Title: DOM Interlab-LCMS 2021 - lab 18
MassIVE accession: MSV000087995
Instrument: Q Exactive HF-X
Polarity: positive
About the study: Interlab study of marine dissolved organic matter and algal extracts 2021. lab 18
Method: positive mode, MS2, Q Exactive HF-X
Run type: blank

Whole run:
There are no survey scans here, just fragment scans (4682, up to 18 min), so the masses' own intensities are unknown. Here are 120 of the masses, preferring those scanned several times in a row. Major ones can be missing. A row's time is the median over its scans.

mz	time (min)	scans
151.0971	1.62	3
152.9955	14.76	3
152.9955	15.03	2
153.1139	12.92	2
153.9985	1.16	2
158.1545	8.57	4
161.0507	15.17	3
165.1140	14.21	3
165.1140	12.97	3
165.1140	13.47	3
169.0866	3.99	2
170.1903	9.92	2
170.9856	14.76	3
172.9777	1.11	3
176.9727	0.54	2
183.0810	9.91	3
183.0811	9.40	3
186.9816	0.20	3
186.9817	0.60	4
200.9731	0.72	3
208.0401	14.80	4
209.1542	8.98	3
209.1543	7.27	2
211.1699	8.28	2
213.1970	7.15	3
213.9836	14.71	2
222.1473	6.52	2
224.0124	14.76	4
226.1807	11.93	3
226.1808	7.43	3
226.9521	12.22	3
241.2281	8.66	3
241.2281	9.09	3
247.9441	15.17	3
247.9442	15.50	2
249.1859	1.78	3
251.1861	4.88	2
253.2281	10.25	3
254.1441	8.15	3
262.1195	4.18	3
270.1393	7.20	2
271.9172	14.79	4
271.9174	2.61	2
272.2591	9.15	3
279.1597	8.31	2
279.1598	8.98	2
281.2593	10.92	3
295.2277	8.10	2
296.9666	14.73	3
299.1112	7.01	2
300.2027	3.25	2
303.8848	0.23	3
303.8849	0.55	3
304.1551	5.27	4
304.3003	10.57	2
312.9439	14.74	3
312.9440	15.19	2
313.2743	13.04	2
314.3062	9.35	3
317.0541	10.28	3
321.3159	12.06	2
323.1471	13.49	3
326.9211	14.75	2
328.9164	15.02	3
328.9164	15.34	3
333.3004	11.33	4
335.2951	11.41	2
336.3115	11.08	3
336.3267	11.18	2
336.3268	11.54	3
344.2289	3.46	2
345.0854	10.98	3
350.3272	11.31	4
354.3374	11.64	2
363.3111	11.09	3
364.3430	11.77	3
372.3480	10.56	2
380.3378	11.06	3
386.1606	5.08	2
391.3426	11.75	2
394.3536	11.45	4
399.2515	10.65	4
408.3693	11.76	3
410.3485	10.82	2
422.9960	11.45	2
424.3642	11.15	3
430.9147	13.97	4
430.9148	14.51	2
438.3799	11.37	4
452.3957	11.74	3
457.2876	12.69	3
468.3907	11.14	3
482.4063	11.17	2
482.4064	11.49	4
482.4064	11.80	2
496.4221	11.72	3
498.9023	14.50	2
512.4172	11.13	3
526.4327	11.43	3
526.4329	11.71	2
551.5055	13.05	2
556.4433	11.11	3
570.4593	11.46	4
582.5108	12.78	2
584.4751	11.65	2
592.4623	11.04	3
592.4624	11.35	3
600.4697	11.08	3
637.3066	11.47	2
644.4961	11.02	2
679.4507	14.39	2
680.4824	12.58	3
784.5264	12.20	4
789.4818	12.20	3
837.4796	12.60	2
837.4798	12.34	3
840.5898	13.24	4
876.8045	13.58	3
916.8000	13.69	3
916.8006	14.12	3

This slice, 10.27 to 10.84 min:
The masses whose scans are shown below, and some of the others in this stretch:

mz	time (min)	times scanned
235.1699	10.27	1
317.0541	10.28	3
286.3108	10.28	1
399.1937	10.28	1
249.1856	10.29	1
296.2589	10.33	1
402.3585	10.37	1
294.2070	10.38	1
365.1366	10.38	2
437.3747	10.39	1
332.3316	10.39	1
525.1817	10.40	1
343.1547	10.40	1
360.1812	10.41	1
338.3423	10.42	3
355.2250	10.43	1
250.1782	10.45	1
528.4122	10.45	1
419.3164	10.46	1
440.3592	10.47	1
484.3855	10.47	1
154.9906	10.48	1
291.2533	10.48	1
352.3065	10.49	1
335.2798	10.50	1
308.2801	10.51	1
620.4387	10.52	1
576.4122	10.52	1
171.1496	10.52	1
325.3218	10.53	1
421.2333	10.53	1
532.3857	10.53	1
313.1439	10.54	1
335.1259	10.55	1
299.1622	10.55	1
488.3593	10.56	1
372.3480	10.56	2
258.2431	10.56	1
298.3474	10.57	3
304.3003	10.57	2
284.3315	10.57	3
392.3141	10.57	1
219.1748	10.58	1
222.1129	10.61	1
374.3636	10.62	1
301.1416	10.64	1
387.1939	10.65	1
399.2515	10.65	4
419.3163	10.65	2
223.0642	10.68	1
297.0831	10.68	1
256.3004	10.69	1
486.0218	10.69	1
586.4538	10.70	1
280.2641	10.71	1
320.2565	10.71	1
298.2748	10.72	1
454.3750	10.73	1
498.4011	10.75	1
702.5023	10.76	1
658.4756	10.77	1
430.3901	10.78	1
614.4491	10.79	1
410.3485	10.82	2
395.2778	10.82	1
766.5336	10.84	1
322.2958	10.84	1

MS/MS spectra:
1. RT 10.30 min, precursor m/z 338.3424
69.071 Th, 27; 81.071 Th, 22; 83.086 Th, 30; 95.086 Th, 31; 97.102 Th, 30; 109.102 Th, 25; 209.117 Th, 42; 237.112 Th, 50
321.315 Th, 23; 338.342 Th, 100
Composition C22H44NO+; not identified further.
Peak assignments: 69.071 = C5H9+; 81.071 = C6H9+; 83.086 = C6H11+; 95.086 = C7H11+; 97.102 = C7H13+; 109.102 = C8H13+; 321.315 = C22H41O+ (NH3 lost); 338.342 = C22H44NO+ (precursor)

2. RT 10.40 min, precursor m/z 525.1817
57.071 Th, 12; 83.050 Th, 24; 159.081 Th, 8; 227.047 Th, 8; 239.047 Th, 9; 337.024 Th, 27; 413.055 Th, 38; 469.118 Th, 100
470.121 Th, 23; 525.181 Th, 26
Ion C25H35O8P2+, likely [M+H]+ of C25H34O8P2; structure open.
Peak assignments: 57.071 = C4H9+; 83.050 = C5H7O+; 159.081 = C11H11O+; 227.047 = C10H12O4P+; 337.024 = C11H15O8P2+ (C14H20 lost); 413.055 = C17H19O8P2+ (C8H16 lost); 469.118 = C21H27O8P2+ (C4H8 lost); 525.181 = C25H35O8P2+ (precursor)
Chance of each structure for C25H34O8P2 [M+H]+: CC(C)(C)c1ccc(OP2(=O)OCC3(CO2)COP(=O)(Oc2ccc(C(C)(C)C)cc2)OC3)cc1 (in silico) 12%; CC(C)(C)c1ccccc1OP1(=O)OCC2(CO1)COP(=O)(Oc1ccccc1C(C)(C)C)OC2 (in silico) 5%; none of these 83%

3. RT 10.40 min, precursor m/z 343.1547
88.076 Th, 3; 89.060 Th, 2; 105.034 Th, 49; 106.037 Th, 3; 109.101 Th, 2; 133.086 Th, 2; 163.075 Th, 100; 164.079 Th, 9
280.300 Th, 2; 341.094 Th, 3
Tentatively Di(propylene glycol) dibenzoate, CC(COCC(C)OC(=O)c1ccccc1)OC(=O)c1ccccc1 (C20H22O5, [M+H]+). Class: Benzene and substituted derivatives.
Peak assignments: 105.034 = C7H5O+; 163.075 = C10H11O2+ (C10H12O3 lost)
Chance of each structure for C20H22O5 [M+H]+: Di(propylene glycol) dibenzoate, CC(COCC(C)OC(=O)c1ccccc1)OC(=O)c1ccccc1 60%; 2-(2-benzoyloxypropoxy)propyl benzoate, CC(COC(=O)c1ccccc1)OCC(C)OC(=O)c1ccccc1 11%; 3-(3-benzoyloxypropoxy)propyl benzoate, O=C(OCCCOCCCOC(=O)c1ccccc1)c1ccccc1 10%; 2-(1-benzoyloxypropan-2-yloxy)propyl benzoate, CC(COC(=O)c1ccccc1)OC(C)COC(=O)c1ccccc1 9%; none of these 10%

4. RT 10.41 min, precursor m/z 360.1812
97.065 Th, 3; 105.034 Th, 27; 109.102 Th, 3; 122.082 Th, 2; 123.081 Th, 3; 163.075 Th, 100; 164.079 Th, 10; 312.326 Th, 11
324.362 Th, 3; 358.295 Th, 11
Comes out with scan 3, and together they fit one molecule, C20H22O5, as [M+H]+ there and [M+NH4]+ here. Tentatively Di(propylene glycol) dibenzoate, CC(COCC(C)OC(=O)c1ccccc1)OC(=O)c1ccccc1 (C20H22O5, [M+NH4]+).
Peak assignments: 105.034 = C7H5O+; 163.075 = C10H11O2+ (C10H15NO3 lost)
Chance of each structure for C20H22O5 [M+NH4]+: Di(propylene glycol) dibenzoate, CC(COCC(C)OC(=O)c1ccccc1)OC(=O)c1ccccc1 60%; 2-(2-benzoyloxypropoxy)propyl benzoate, CC(COC(=O)c1ccccc1)OCC(C)OC(=O)c1ccccc1 14%; 2-(1-benzoyloxypropan-2-yloxy)propyl benzoate, CC(COC(=O)c1ccccc1)OC(C)COC(=O)c1ccccc1 6%; 3-(3-benzoyloxypropoxy)propyl benzoate, O=C(OCCCOCCCOC(=O)c1ccccc1)c1ccccc1 4%; none of these 16%

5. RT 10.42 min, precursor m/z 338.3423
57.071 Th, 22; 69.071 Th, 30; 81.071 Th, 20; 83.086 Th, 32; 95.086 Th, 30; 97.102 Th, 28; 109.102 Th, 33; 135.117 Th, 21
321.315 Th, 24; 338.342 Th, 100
Ion C22H44NO+, likely [M+H]+ of C22H43NO; structure open.
Peak assignments: 57.071 = C4H9+; 69.071 = C5H9+; 81.071 = C6H9+; 83.086 = C6H11+; 95.086 = C7H11+; 97.102 = C7H13+; 109.102 = C8H13+; 135.117 = C10H15+; 338.342 = C22H44NO+ (precursor)

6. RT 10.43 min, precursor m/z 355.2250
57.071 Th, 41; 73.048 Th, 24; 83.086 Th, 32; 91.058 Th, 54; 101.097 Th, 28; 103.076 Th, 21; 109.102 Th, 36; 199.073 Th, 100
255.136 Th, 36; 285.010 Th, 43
Ion C16H36O6P+, likely [M+H]+ of C16H35O6P; structure open.
Peak assignments: 57.071 = C4H9+; 83.086 = C6H11+; 101.097 = C6H13O+; 103.076 = C5H11O2+; 109.102 = C8H13+; 199.073 = C6H16O5P+ (C10H20O lost); 255.136 = C10H24O5P+ (C6H12O lost)
Chance of each structure for C16H35O6P [M+H]+: CCCCOCCOP(=O)(OCCCC)OCCOCCCC (in silico) 17%; none of these 83%

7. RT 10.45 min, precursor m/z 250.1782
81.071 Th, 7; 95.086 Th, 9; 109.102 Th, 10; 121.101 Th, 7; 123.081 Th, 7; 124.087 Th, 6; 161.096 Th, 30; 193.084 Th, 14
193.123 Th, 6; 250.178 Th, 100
Composition C13H25NNaO2+; not identified further. This ion alone may not settle the call.
Peak assignments: 81.071 = C6H9+ (C7H16NNaO2 lost); 95.086 = C7H11+ (C6H14NNaO2 lost); 109.102 = C8H13+ (C5H12NNaO2 lost); 121.101 = C9H13+; 123.081 = C8H11O+; 250.178 = C13H25NNaO2+ (precursor)

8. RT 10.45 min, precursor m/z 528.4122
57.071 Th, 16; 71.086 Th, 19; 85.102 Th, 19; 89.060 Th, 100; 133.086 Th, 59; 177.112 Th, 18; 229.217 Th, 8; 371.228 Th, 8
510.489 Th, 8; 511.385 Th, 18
[M+NH4]+ of C26H54O9; a weak lead is CCCCCCCCCCOCCOCCOCCOCCOCCOCCOCCOCCO or something close to it.
Peak assignments: 57.071 = C4H9+; 71.086 = C5H11+; 85.102 = C6H13+; 89.060 = C4H9O2+; 133.086 = C6H13O3+; 177.112 = C8H17O4+; 229.217 = C14H29O2+; 371.228 = C16H35O9+ (C10H23N lost); 511.385 = C26H55O9+ (NH3 lost)

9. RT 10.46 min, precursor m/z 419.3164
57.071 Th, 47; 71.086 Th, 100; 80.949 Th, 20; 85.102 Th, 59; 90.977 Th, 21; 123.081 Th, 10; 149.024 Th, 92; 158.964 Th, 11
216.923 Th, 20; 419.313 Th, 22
Ion C26H43O4+, likely [M+H]+ of C26H42O4; structure open.
Peak assignments: 57.071 = C4H9+; 71.086 = C5H11+; 85.102 = C6H13+; 123.081 = C8H11O+; 149.024 = C8H5O3+; 419.313 = C26H43O4+ (precursor)

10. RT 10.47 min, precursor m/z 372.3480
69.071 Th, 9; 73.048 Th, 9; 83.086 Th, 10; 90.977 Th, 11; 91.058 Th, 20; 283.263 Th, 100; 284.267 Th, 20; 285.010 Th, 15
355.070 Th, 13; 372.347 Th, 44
Composition C22H46NO3+; not identified further.
Peak assignments: 69.071 = C5H9+; 83.086 = C6H11+; 283.263 = C18H35O2+ (C4H11NO lost); 372.347 = C22H46NO3+ (precursor)

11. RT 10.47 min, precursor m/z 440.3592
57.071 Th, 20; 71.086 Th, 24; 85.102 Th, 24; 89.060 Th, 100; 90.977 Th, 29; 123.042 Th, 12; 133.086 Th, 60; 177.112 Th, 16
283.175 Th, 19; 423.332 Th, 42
Ion C22H50NO7+, likely [M+NH4]+ of C22H46O7; structure open.
Peak assignments: 57.071 = C4H9+; 71.086 = C5H11+; 85.102 = C6H13+; 89.060 = C4H9O2+; 133.086 = C6H13O3+; 177.112 = C8H17O4+; 283.175 = C12H27O7+ (C10H23N lost); 423.332 = C22H47O7+ (NH3 lost)
Chance of each structure for C22H46O7 [M+NH4]+: CCCCCCCCCCOCCOCCOCCOCCOCCOCCO 45%; CC(C)CCCCCCCOCCOCCOCCOCCOCCOCCO 6%; none of these 49%

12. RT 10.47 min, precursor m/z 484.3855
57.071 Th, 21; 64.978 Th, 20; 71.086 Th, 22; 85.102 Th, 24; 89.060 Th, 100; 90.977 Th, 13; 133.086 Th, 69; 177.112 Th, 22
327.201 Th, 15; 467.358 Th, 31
[M+NH4]+ of C24H50O8; a weak lead is CCCCCCCCCCOCCOCCOCCOCCOCCOCCOCCO or something close to it. Class: Organooxygen compounds.
Peak assignments: 57.071 = C4H9+; 71.086 = C5H11+; 85.102 = C6H13+; 89.060 = C4H9O2+; 133.086 = C6H13O3+; 177.112 = C8H17O4+; 467.358 = C24H51O8+ (NH3 lost)

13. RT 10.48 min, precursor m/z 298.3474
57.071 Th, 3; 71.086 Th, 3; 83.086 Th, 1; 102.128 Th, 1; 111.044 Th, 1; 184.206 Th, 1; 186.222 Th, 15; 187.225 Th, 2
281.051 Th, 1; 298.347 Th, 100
Composition C20H44N+; not identified further. Class: Organonitrogen compounds.
Peak assignments: 57.071 = C4H9+; 71.086 = C5H11+; 102.128 = C6H16N+ (C14H28 lost); 186.222 = C12H28N+ (C8H16 lost); 298.347 = C20H44N+ (precursor)

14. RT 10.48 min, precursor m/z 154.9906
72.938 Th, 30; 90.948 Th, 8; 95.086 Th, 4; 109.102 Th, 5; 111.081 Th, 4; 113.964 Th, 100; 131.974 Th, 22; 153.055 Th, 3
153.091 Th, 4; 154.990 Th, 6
Reads as inorganic or metal-containing ion.

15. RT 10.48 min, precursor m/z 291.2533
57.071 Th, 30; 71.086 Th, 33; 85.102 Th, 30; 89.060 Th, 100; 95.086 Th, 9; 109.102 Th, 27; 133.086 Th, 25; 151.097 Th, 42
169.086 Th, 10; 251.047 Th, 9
[M+H]+ of C16H34O4; a weak lead is 2-[2-(2-decoxyethoxy)ethoxy]ethanol, CCCCCCCCCCOCCOCCOCCO or something close to it.
Peak assignments: 57.071 = C4H9+; 71.086 = C5H11+; 85.102 = C6H13+; 95.086 = C7H11+; 109.102 = C8H13+; 151.097 = C6H15O4+ (C10H20 lost)
Chance of each structure for C16H34O4 [M+H]+: 2-[2-(2-decoxyethoxy)ethoxy]ethanol, CCCCCCCCCCOCCOCCOCCO 26%; 2-[2-(2-decan-2-yloxyethoxy)ethoxy]ethanol, CCCCCCCCC(C)OCCOCCOCCO 4%; none of these 70%

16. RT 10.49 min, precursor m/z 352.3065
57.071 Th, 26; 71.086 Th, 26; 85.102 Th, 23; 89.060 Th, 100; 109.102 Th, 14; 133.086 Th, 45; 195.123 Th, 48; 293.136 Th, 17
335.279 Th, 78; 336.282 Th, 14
[M+NH4]+ of C18H38O5; a weak lead is 2-[2-[2-(2-decoxyethoxy)ethoxy]ethoxy]ethanol, CCCCCCCCCCOCCOCCOCCOCCO or something close to it.
Peak assignments: 57.071 = C4H9+; 71.086 = C5H11+; 85.102 = C6H13+; 109.102 = C8H13+; 195.123 = C8H19O5+ (C10H23N lost)

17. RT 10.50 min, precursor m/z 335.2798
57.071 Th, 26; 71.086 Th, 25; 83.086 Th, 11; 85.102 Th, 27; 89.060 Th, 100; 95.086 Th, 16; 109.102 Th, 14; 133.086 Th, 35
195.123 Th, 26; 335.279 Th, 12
Comes out with scan 16, and together they fit one molecule, C18H38O5, as [M+NH4]+ there and [M+H]+ here. The ion is then C18H39O5+.
Peak assignments: 57.071 = C4H9+; 71.086 = C5H11+; 83.086 = C6H11+; 85.102 = C6H13+; 95.086 = C7H11+; 109.102 = C8H13+; 195.123 = C8H19O5+ (C10H20 lost); 335.279 = C18H39O5+ (precursor)
Chance of each structure for C18H38O5 [M+H]+: 2-[2-[2-(2-decoxyethoxy)ethoxy]ethoxy]ethanol, CCCCCCCCCCOCCOCCOCCOCCO 41%; none of these 59%

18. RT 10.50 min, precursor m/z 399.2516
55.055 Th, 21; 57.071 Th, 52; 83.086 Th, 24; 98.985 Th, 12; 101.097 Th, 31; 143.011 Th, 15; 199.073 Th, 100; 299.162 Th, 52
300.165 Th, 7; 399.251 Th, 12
[M+H]+ of C18H39O7P: Tri(butoxyethyl)phosphate, CCCCOCCOP(=O)(OCCOCCCC)OCCOCCCC.
Peak assignments: 55.055 = C4H7+; 57.071 = C4H9+ (piece *CCCC); 83.086 = C6H11+; 98.985 = H4O4P+; 101.097 = C6H13O+ (piece *CCOCCCC); 143.011 = C2H8O5P+; 199.073 = C6H16O5P+; 299.162 = C12H28O6P+ (piece *OP(=O)(OCCOCCCC)OCCOCCCC); 399.251 = C18H40O7P+ (precursor)
Chance of each structure for C18H39O7P [M+H]+: Tri(butoxyethyl)phosphate, CCCCOCCOP(=O)(OCCOCCCC)OCCOCCCC 97%; none of these 3%

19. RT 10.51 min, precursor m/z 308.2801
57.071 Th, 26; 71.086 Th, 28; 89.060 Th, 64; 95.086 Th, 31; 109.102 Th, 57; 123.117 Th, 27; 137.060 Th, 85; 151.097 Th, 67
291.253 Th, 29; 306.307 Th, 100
Elutes with scan 15, and the two masses fit one molecule, C16H34O4, as [M+H]+ there and [M+NH4]+ here. That would make the ion C16H38NO4+.
Peak assignments: 57.071 = C4H9+; 71.086 = C5H11+; 95.086 = C7H11+; 109.102 = C8H13+; 123.117 = C9H15+; 151.097 = C6H15O4+ (C10H23N lost); 291.253 = C16H35O4+ (NH3 lost)
Chance of each structure for C16H34O4 [M+NH4]+: 2-[2-(2-decoxyethoxy)ethoxy]ethanol, CCCCCCCCCCOCCOCCOCCO 28%; none of these 72%

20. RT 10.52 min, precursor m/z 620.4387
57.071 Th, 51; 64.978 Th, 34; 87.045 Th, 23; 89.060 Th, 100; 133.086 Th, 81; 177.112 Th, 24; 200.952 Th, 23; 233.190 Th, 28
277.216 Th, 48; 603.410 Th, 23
Ion C32H62NO10+, likely [M+NH4]+ of C32H58O10; structure open.
Peak assignments: 57.071 = C4H9+; 87.045 = C4H7O2+; 89.060 = C4H9O2+; 133.086 = C6H13O3+; 177.112 = C8H17O4+; 233.190 = C16H25O+; 277.216 = C18H29O2+
Chance of each structure for C32H58O10 [M+NH4]+: Igepal CA, CC(C)(C)CC(C)(C)c1ccc(OCCOCCOCCOCCOCCOCCOCCOCCOCCO)cc1 20%; CCCCCCCCc1ccc(OCCOCCOCCOCCOCCOCCOCCOCCOCCO)cc1 4%; none of these 76%

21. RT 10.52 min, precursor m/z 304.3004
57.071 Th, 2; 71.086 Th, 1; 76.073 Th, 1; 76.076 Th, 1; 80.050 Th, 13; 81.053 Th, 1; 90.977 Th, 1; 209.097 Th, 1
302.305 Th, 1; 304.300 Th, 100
[M]+ of C21H38N; a weak lead is Cetylpyridinium, CCCCCCCCCCCCCCCC[n+]1ccccc1 or something close to it. A better scan would help confirm this.
Peak assignments: 57.071 = C4H9+; 71.086 = C5H11+; 80.050 = C5H6N+; 304.300 = C21H38N+ (precursor)

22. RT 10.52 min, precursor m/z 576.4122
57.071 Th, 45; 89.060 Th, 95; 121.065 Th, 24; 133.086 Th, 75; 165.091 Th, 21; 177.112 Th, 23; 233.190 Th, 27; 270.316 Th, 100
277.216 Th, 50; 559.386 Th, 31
Composition C30H58NO9+; not identified further.
Peak assignments: 57.071 = C4H9+; 89.060 = C4H9O2+; 121.065 = C8H9O+; 133.086 = C6H13O3+; 165.091 = C10H13O2+; 177.112 = C8H17O4+; 233.190 = C16H25O+; 270.316 = C18H40N+; 277.216 = C18H29O2+; 559.386 = C30H55O9+ (NH3 lost)

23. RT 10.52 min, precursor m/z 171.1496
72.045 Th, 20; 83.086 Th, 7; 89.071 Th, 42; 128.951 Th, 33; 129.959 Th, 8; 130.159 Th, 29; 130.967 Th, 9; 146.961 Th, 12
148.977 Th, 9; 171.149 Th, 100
Ion C9H19N2O+, likely [M+H]+ of C9H18N2O; structure open.

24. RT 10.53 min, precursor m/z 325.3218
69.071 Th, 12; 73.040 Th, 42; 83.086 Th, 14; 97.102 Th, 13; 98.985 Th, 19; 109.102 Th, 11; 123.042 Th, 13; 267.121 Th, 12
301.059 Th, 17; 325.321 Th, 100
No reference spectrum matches. No confident formula. Fragments with one fitting formula: 109.102 C8H13+, 97.102 C7H13+, 83.086 C6H11+, 73.040 C2H5N2O+, 69.071 C5H9+.

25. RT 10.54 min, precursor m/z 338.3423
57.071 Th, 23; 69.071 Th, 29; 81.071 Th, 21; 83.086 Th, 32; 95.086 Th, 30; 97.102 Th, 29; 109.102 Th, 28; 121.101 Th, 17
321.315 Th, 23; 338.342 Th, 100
[M+H]+ of FA 22:1 amide, C22H43NO; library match, given at the level the spectrum supports. Double-bond position and branching are not determined.
Peak assignments: 57.071 = C4H9+; 69.071 = C5H9+; 81.071 = C6H9+; 83.086 = C6H11+; 95.086 = C7H11+; 97.102 = C7H13+; 109.102 = C8H13+; 121.101 = C9H13+; 338.342 = C22H44NO+ (precursor)

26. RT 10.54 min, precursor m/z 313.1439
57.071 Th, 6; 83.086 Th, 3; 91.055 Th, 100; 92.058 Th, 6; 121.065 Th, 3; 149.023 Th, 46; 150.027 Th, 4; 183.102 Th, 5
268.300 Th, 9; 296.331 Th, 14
[M+H]+ of C19H20O4; probably Benzyl butyl phthalate, CCCCOC(=O)c1ccccc1C(=O)OCc1ccccc1 or a near isomer. Class: Benzene and substituted derivatives.
Peak assignments: 57.071 = C4H9+; 91.055 = C7H7+; 149.023 = C8H5O3+ (C11H16O lost); 183.102 = C10H15O3+ (C9H6O lost)
Chance of each structure for C19H20O4 [M+H]+: Benzyl butyl phthalate, CCCCOC(=O)c1ccccc1C(=O)OCc1ccccc1 36%; none of these 64%

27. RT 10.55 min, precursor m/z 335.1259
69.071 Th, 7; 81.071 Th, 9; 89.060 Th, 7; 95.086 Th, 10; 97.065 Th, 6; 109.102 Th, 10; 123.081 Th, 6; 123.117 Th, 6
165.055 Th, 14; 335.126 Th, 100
Comes out with scan 26, and the two masses fit one molecule, C19H20O4, as [M+H]+ there and [M+Na]+ here. [M+Na]+ of C19H20O4; probably Benzyl butyl phthalate, CCCCOC(=O)c1ccccc1C(=O)OCc1ccccc1 or a near isomer. This ion alone may not settle the call.
Peak assignments: 69.071 = C5H9+; 81.071 = C6H9+; 95.086 = C7H11+; 97.065 = C6H9O+; 109.102 = C8H13+; 123.081 = C8H11O+; 123.117 = C9H15+; 165.055 = C9H9O3+ (C10H11NaO lost); 335.126 = C19H20NaO4+ (precursor)

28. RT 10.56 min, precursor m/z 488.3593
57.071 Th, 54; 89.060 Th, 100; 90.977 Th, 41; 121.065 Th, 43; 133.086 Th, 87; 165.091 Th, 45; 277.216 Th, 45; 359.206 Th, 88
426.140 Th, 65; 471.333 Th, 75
Tentative composition C26H50NO7+.
Peak assignments: 57.071 = C4H9+; 121.065 = C8H9O+; 165.091 = C10H13O2+; 471.333 = C26H47O7+ (NH3 lost)

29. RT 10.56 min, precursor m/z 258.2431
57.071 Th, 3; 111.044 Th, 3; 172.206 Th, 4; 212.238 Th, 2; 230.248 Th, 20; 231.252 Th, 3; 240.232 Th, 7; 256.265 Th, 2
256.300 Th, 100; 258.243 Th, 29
Tentative composition C15H32NO2+. Some main peaks are unassigned, so the spectrum may be mixed.

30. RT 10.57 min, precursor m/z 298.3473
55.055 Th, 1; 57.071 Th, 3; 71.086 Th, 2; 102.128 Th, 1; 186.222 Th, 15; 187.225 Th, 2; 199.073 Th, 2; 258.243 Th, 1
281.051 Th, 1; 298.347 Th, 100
Composition C20H44N+; not identified further.
Peak assignments: 55.055 = C4H7+; 57.071 = C4H9+; 71.086 = C5H11+; 102.128 = C6H16N+ (C14H28 lost); 186.222 = C12H28N+ (C8H16 lost); 298.347 = C20H44N+ (precursor)

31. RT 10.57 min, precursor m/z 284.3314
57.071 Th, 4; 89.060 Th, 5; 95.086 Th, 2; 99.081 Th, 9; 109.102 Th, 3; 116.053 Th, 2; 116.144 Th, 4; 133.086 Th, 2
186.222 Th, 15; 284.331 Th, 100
Tentative composition C19H42N+. A better scan would help confirm this.
Peak assignments: 57.071 = C4H9+; 116.144 = C7H18N+ (C12H24 lost); 186.222 = C12H28N+ (C7H14 lost); 284.331 = C19H42N+ (precursor)

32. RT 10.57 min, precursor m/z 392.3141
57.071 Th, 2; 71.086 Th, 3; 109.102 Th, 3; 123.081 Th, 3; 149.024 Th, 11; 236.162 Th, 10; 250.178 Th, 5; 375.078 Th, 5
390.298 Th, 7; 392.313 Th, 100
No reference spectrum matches. No confident formula. Fragments with one fitting formula: 123.081 C8H11O+, 109.102 C8H13+, 71.086 C5H11+, 57.071 C4H9+.

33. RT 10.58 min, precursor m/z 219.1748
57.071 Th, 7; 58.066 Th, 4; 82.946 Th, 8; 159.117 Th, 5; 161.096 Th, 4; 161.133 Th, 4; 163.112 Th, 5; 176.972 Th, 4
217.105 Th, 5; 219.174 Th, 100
Composition C15H23O+; not identified further.
Peak assignments: 57.071 = C4H9+ (C11H14O lost); 159.117 = C12H15+ (C3H8O lost); 161.096 = C11H13O+ (C4H10 lost); 161.133 = C12H17+ (C3H6O lost); 163.112 = C11H15O+ (C4H8 lost); 219.174 = C15H23O+ (precursor)

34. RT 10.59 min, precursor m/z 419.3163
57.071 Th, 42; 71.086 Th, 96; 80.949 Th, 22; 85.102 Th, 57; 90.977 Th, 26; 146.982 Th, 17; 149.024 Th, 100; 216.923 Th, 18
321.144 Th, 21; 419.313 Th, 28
Ion C26H43O4+, likely [M+H]+ of C26H42O4; structure open. Class: Benzene and substituted derivatives.
Peak assignments: 57.071 = C4H9+; 71.086 = C5H11+; 85.102 = C6H13+; 149.024 = C8H5O3+; 419.313 = C26H43O4+ (precursor)
Chance of each structure for C26H42O4 [M+H]+: Maxacalcitol, C=C1C(=CC=C2CCCC3(C)C2CCC3C(C)OCCC(C)(C)O)CC(O)CC1O 34%; Diisononyl phthalate, CC(C)CCCCCCOC(=O)c1ccccc1C(=O)OCCCCCCC(C)C 13%; Octyl decyl phthalate, CCCCCCCCCCOC(=O)c1ccccc1C(=O)OCCCCCCCC 7%; none of these 46%

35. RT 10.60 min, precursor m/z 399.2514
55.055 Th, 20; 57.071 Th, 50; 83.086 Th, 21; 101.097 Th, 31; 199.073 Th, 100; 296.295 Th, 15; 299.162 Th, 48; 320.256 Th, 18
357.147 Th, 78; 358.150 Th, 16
[M+H]+ of C18H39O7P: Tri(butoxyethyl)phosphate, CCCCOCCOP(=O)(OCCOCCCC)OCCOCCCC.
Peak assignments: 55.055 = C4H7+; 57.071 = C4H9+ (piece *CCCC); 83.086 = C6H11+; 101.097 = C6H13O+ (piece *CCOCCCC); 199.073 = C6H16O5P+; 299.162 = C12H28O6P+ (piece *OP(=O)(OCCOCCCC)OCCOCCCC)
Chance of each structure for C18H39O7P [M+H]+: Tri(butoxyethyl)phosphate, CCCCOCCOP(=O)(OCCOCCCC)OCCOCCCC 91%; none of these 9%

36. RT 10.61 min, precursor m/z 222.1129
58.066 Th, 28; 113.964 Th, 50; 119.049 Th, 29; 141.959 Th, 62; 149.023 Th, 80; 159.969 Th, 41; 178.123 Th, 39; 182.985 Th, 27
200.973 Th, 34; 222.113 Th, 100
Tentative composition C12H16NO3+. The call may need more than this one scan.

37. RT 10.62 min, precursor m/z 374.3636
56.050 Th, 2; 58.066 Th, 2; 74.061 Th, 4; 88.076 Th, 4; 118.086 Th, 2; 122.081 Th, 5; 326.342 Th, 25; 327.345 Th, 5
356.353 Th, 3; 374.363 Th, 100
Composition C22H48NO3+; not identified further.
Peak assignments: 56.050 = C3H6N+; 58.066 = C3H8N+; 74.061 = C3H8NO+; 88.076 = C4H10NO+; 118.086 = C5H12NO2+; 122.081 = C4H12NO3+; 326.342 = C21H44NO+ (CH4O2 lost); 356.353 = C22H46NO2+ (H2O lost); 374.363 = C22H48NO3+ (precursor)

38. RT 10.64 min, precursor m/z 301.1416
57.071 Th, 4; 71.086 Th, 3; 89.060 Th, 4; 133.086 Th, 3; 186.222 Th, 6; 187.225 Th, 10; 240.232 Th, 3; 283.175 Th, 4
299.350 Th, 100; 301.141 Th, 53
Composition C16H22NaO4+; not identified further. This ion alone may not settle the call. Some main peaks are unassigned, so the spectrum may be mixed.

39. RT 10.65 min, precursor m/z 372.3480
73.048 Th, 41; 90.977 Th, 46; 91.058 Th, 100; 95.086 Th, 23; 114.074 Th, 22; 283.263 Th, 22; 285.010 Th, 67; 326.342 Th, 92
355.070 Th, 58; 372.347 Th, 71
Tentative composition C22H46NO3+.

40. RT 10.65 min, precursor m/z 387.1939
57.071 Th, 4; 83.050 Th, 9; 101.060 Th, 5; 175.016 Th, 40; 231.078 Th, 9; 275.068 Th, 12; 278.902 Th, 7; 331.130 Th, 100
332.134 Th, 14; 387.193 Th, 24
Tentative composition C21H27N2O5+.
Peak assignments: 57.071 = C4H9+; 83.050 = C5H7O+; 101.060 = C5H9O2+; 231.078 = C12H11N2O3+ (C9H16O2 lost); 275.068 = C13H11N2O5+ (C8H16 lost); 331.130 = C17H19N2O5+ (C4H8 lost); 387.193 = C21H27N2O5+ (precursor)

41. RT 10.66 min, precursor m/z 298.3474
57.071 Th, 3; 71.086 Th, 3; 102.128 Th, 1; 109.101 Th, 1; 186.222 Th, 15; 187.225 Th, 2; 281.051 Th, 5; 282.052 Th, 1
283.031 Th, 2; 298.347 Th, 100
Composition C20H44N+; not identified further.
Peak assignments: 57.071 = C4H9+; 71.086 = C5H11+; 102.128 = C6H16N+ (C14H28 lost); 186.222 = C12H28N+ (C8H16 lost); 298.347 = C20H44N+ (precursor)

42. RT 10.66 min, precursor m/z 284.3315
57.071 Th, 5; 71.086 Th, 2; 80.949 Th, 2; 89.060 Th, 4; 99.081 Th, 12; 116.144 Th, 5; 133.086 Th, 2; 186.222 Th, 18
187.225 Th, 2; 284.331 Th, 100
Tentative composition C19H42N+.
Peak assignments: 57.071 = C4H9+; 71.086 = C5H11+; 116.144 = C7H18N+ (C12H24 lost); 186.222 = C12H28N+ (C7H14 lost); 284.331 = C19H42N+ (precursor)

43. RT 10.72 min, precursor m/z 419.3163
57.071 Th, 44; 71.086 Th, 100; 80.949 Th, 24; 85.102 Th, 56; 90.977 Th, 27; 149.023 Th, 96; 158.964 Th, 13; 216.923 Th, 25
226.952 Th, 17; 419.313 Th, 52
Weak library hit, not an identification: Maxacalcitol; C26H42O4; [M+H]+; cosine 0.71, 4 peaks. Tentative formulas, best first: C26H43O4+ 0.72. If C26H43O4+: assigned product ions: 149.023 C8H5O3+, 85.102 C6H13+, 71.086 C5H11+, 57.071 C4H9+.

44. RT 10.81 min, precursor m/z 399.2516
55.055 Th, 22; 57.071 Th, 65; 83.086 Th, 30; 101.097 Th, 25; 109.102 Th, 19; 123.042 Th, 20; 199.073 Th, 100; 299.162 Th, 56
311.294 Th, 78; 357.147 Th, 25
[M+H]+ of C18H39O7P; a weak lead is Tri(butoxyethyl)phosphate, CCCCOCCOP(=O)(OCCOCCCC)OCCOCCCC or something close to it.
Peak assignments: 55.055 = C4H7+; 57.071 = C4H9+; 83.086 = C6H11+; 101.097 = C6H13O+; 109.102 = C8H13+; 199.073 = C6H16O5P+; 299.162 = C12H28O6P+ (C6H12O lost)
Chance of each structure for C18H39O7P [M+H]+: Tri(butoxyethyl)phosphate, CCCCOCCOP(=O)(OCCOCCCC)OCCOCCCC 40%; none of these 60%

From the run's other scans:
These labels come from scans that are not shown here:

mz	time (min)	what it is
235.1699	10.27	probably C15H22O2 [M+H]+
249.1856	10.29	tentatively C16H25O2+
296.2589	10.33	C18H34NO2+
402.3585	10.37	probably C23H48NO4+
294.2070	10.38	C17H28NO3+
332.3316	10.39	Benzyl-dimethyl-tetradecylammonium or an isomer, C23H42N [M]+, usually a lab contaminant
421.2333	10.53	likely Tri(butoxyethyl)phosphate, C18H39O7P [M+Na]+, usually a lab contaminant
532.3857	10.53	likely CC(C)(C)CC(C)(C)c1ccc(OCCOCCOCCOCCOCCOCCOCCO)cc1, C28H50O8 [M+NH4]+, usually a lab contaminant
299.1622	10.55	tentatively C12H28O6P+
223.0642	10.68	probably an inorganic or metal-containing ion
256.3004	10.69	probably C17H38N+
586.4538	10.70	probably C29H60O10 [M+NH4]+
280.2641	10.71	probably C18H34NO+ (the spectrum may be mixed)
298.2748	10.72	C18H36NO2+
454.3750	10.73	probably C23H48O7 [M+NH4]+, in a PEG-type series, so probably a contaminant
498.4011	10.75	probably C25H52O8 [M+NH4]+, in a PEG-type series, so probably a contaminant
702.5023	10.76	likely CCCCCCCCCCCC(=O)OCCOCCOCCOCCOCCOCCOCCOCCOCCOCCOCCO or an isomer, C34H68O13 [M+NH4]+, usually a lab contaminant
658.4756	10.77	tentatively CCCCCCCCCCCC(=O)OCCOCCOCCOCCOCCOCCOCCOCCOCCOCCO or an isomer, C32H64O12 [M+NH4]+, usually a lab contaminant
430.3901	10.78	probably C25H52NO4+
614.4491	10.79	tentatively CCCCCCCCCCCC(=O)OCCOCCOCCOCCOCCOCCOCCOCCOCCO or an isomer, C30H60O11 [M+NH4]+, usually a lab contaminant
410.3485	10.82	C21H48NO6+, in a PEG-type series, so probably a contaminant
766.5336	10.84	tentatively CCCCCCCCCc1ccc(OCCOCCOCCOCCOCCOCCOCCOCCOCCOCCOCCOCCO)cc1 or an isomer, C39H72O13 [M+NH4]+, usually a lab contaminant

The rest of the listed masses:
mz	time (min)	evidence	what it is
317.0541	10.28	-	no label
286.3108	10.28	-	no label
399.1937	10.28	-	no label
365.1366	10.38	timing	probably [M+Na]+ of the molecule that gives 343.1547 (tentatively Di(propylene glycol) dibenzoate), usually a lab contaminant
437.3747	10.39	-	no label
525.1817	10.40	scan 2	probably C25H34O8P2 [M+H]+
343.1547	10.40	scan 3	tentatively Di(propylene glycol) dibenzoate, C20H22O5 [M+H]+, usually a lab contaminant
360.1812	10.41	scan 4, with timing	probably [M+NH4]+ of the molecule that gives 343.1547 (tentatively Di(propylene glycol) dibenzoate), usually a lab contaminant
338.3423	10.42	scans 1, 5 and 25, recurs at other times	putatively FA 22:1 amide, C22H43NO [M+H]+, usually a lab contaminant (perhaps background, or a peak's tail)
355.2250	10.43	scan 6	probably C16H35O6P [M+H]+
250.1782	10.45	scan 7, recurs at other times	probably C13H25NNaO2+ (perhaps background, or a peak's tail)
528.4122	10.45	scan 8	tentatively CCCCCCCCCCOCCOCCOCCOCCOCCOCCOCCOCCO or an isomer, C26H54O9 [M+NH4]+, usually a lab contaminant
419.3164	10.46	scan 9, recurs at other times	probably C26H42O4 [M+H]+ (perhaps background, or a peak's tail)
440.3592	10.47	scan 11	probably C22H46O7 [M+NH4]+
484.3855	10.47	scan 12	tentatively CCCCCCCCCCOCCOCCOCCOCCOCCOCCOCCO or an isomer, C24H50O8 [M+NH4]+, usually a lab contaminant
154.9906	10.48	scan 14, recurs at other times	probably an inorganic or metal-containing ion (perhaps background, or a peak's tail)
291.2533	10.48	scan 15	tentatively 2-[2-(2-decoxyethoxy)ethoxy]ethanol or an isomer, C16H34O4 [M+H]+, usually a lab contaminant
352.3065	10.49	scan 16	tentatively 2-[2-[2-(2-decoxyethoxy)ethoxy]ethoxy]ethanol or an isomer, C18H38O5 [M+NH4]+, usually a lab contaminant
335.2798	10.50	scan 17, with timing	probably [M+H]+ of the molecule that gives 352.3065 (C18H38O5), usually a lab contaminant
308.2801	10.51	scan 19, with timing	probably [M+NH4]+ of the molecule that gives 291.2533 (tentatively 2-[2-(2-decoxyethoxy)ethoxy]ethanol or an isomer), usually a lab contaminant
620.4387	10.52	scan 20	probably C32H58O10 [M+NH4]+
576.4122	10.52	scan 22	C30H58NO9+
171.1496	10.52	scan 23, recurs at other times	probably C9H18N2O [M+H]+ (perhaps background, or a peak's tail)
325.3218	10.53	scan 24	no label
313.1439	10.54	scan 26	likely Benzyl butyl phthalate or an isomer, C19H20O4 [M+H]+, usually a lab contaminant
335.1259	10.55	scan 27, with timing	probably [M+Na]+ of the molecule that gives 313.1439 (likely Benzyl butyl phthalate or an isomer), usually a lab contaminant
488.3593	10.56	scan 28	tentatively C26H50NO7+
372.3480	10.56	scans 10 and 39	C22H46NO3+
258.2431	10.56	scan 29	tentatively C15H32NO2+ (the spectrum may be mixed)
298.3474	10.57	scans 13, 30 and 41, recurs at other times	C20H44N+ (perhaps background, or a peak's tail)
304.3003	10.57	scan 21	tentatively Cetylpyridinium or an isomer, C21H38N [M]+, usually a lab contaminant
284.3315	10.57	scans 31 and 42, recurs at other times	tentatively C19H42N+ (perhaps background, or a peak's tail)
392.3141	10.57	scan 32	no label
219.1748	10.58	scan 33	C15H23O+
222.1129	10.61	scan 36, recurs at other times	tentatively C12H16NO3+ (perhaps background, or a peak's tail)
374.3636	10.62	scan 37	C22H48NO3+
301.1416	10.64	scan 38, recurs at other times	probably C16H22NaO4+ (the spectrum may be mixed) (perhaps background, or a peak's tail)
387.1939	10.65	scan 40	tentatively C21H27N2O5+
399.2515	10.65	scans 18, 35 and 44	Tri(butoxyethyl)phosphate, C18H39O7P [M+H]+, usually a lab contaminant
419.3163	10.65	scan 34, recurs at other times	probably C26H42O4 [M+H]+ (perhaps background, or a peak's tail)
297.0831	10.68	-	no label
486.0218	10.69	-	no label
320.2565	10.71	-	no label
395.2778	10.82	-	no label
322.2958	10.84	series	probably an ethoxylated polymer, one of a series 44.026 Da apart in neutral mass

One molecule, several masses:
- At 10.40 min, 3 masses probably come from one molecule, tentatively Di(propylene glycol) dibenzoate (C20H22O5), usually a lab contaminant: 343.1547 [M+H]+, 365.1366 [M+Na]+ and 360.1812 [M+NH4]+.
- At 10.48 min, 2 masses probably come from one molecule, tentatively 2-[2-(2-decoxyethoxy)ethoxy]ethanol or an isomer (C16H34O4), usually a lab contaminant: 291.2533 [M+H]+ and 308.2801 [M+NH4]+.
- At 10.49 min, 2 masses probably come from one molecule, tentatively 2-[2-[2-(2-decoxyethoxy)ethoxy]ethoxy]ethanol or an isomer (C18H38O5), usually a lab contaminant: 352.3065 [M+NH4]+ and 335.2798 [M+H]+.
- At 10.54 min, 2 masses probably come from one molecule, likely Benzyl butyl phthalate or an isomer (C19H20O4), usually a lab contaminant: 313.1439 [M+H]+ and 335.1259 [M+Na]+.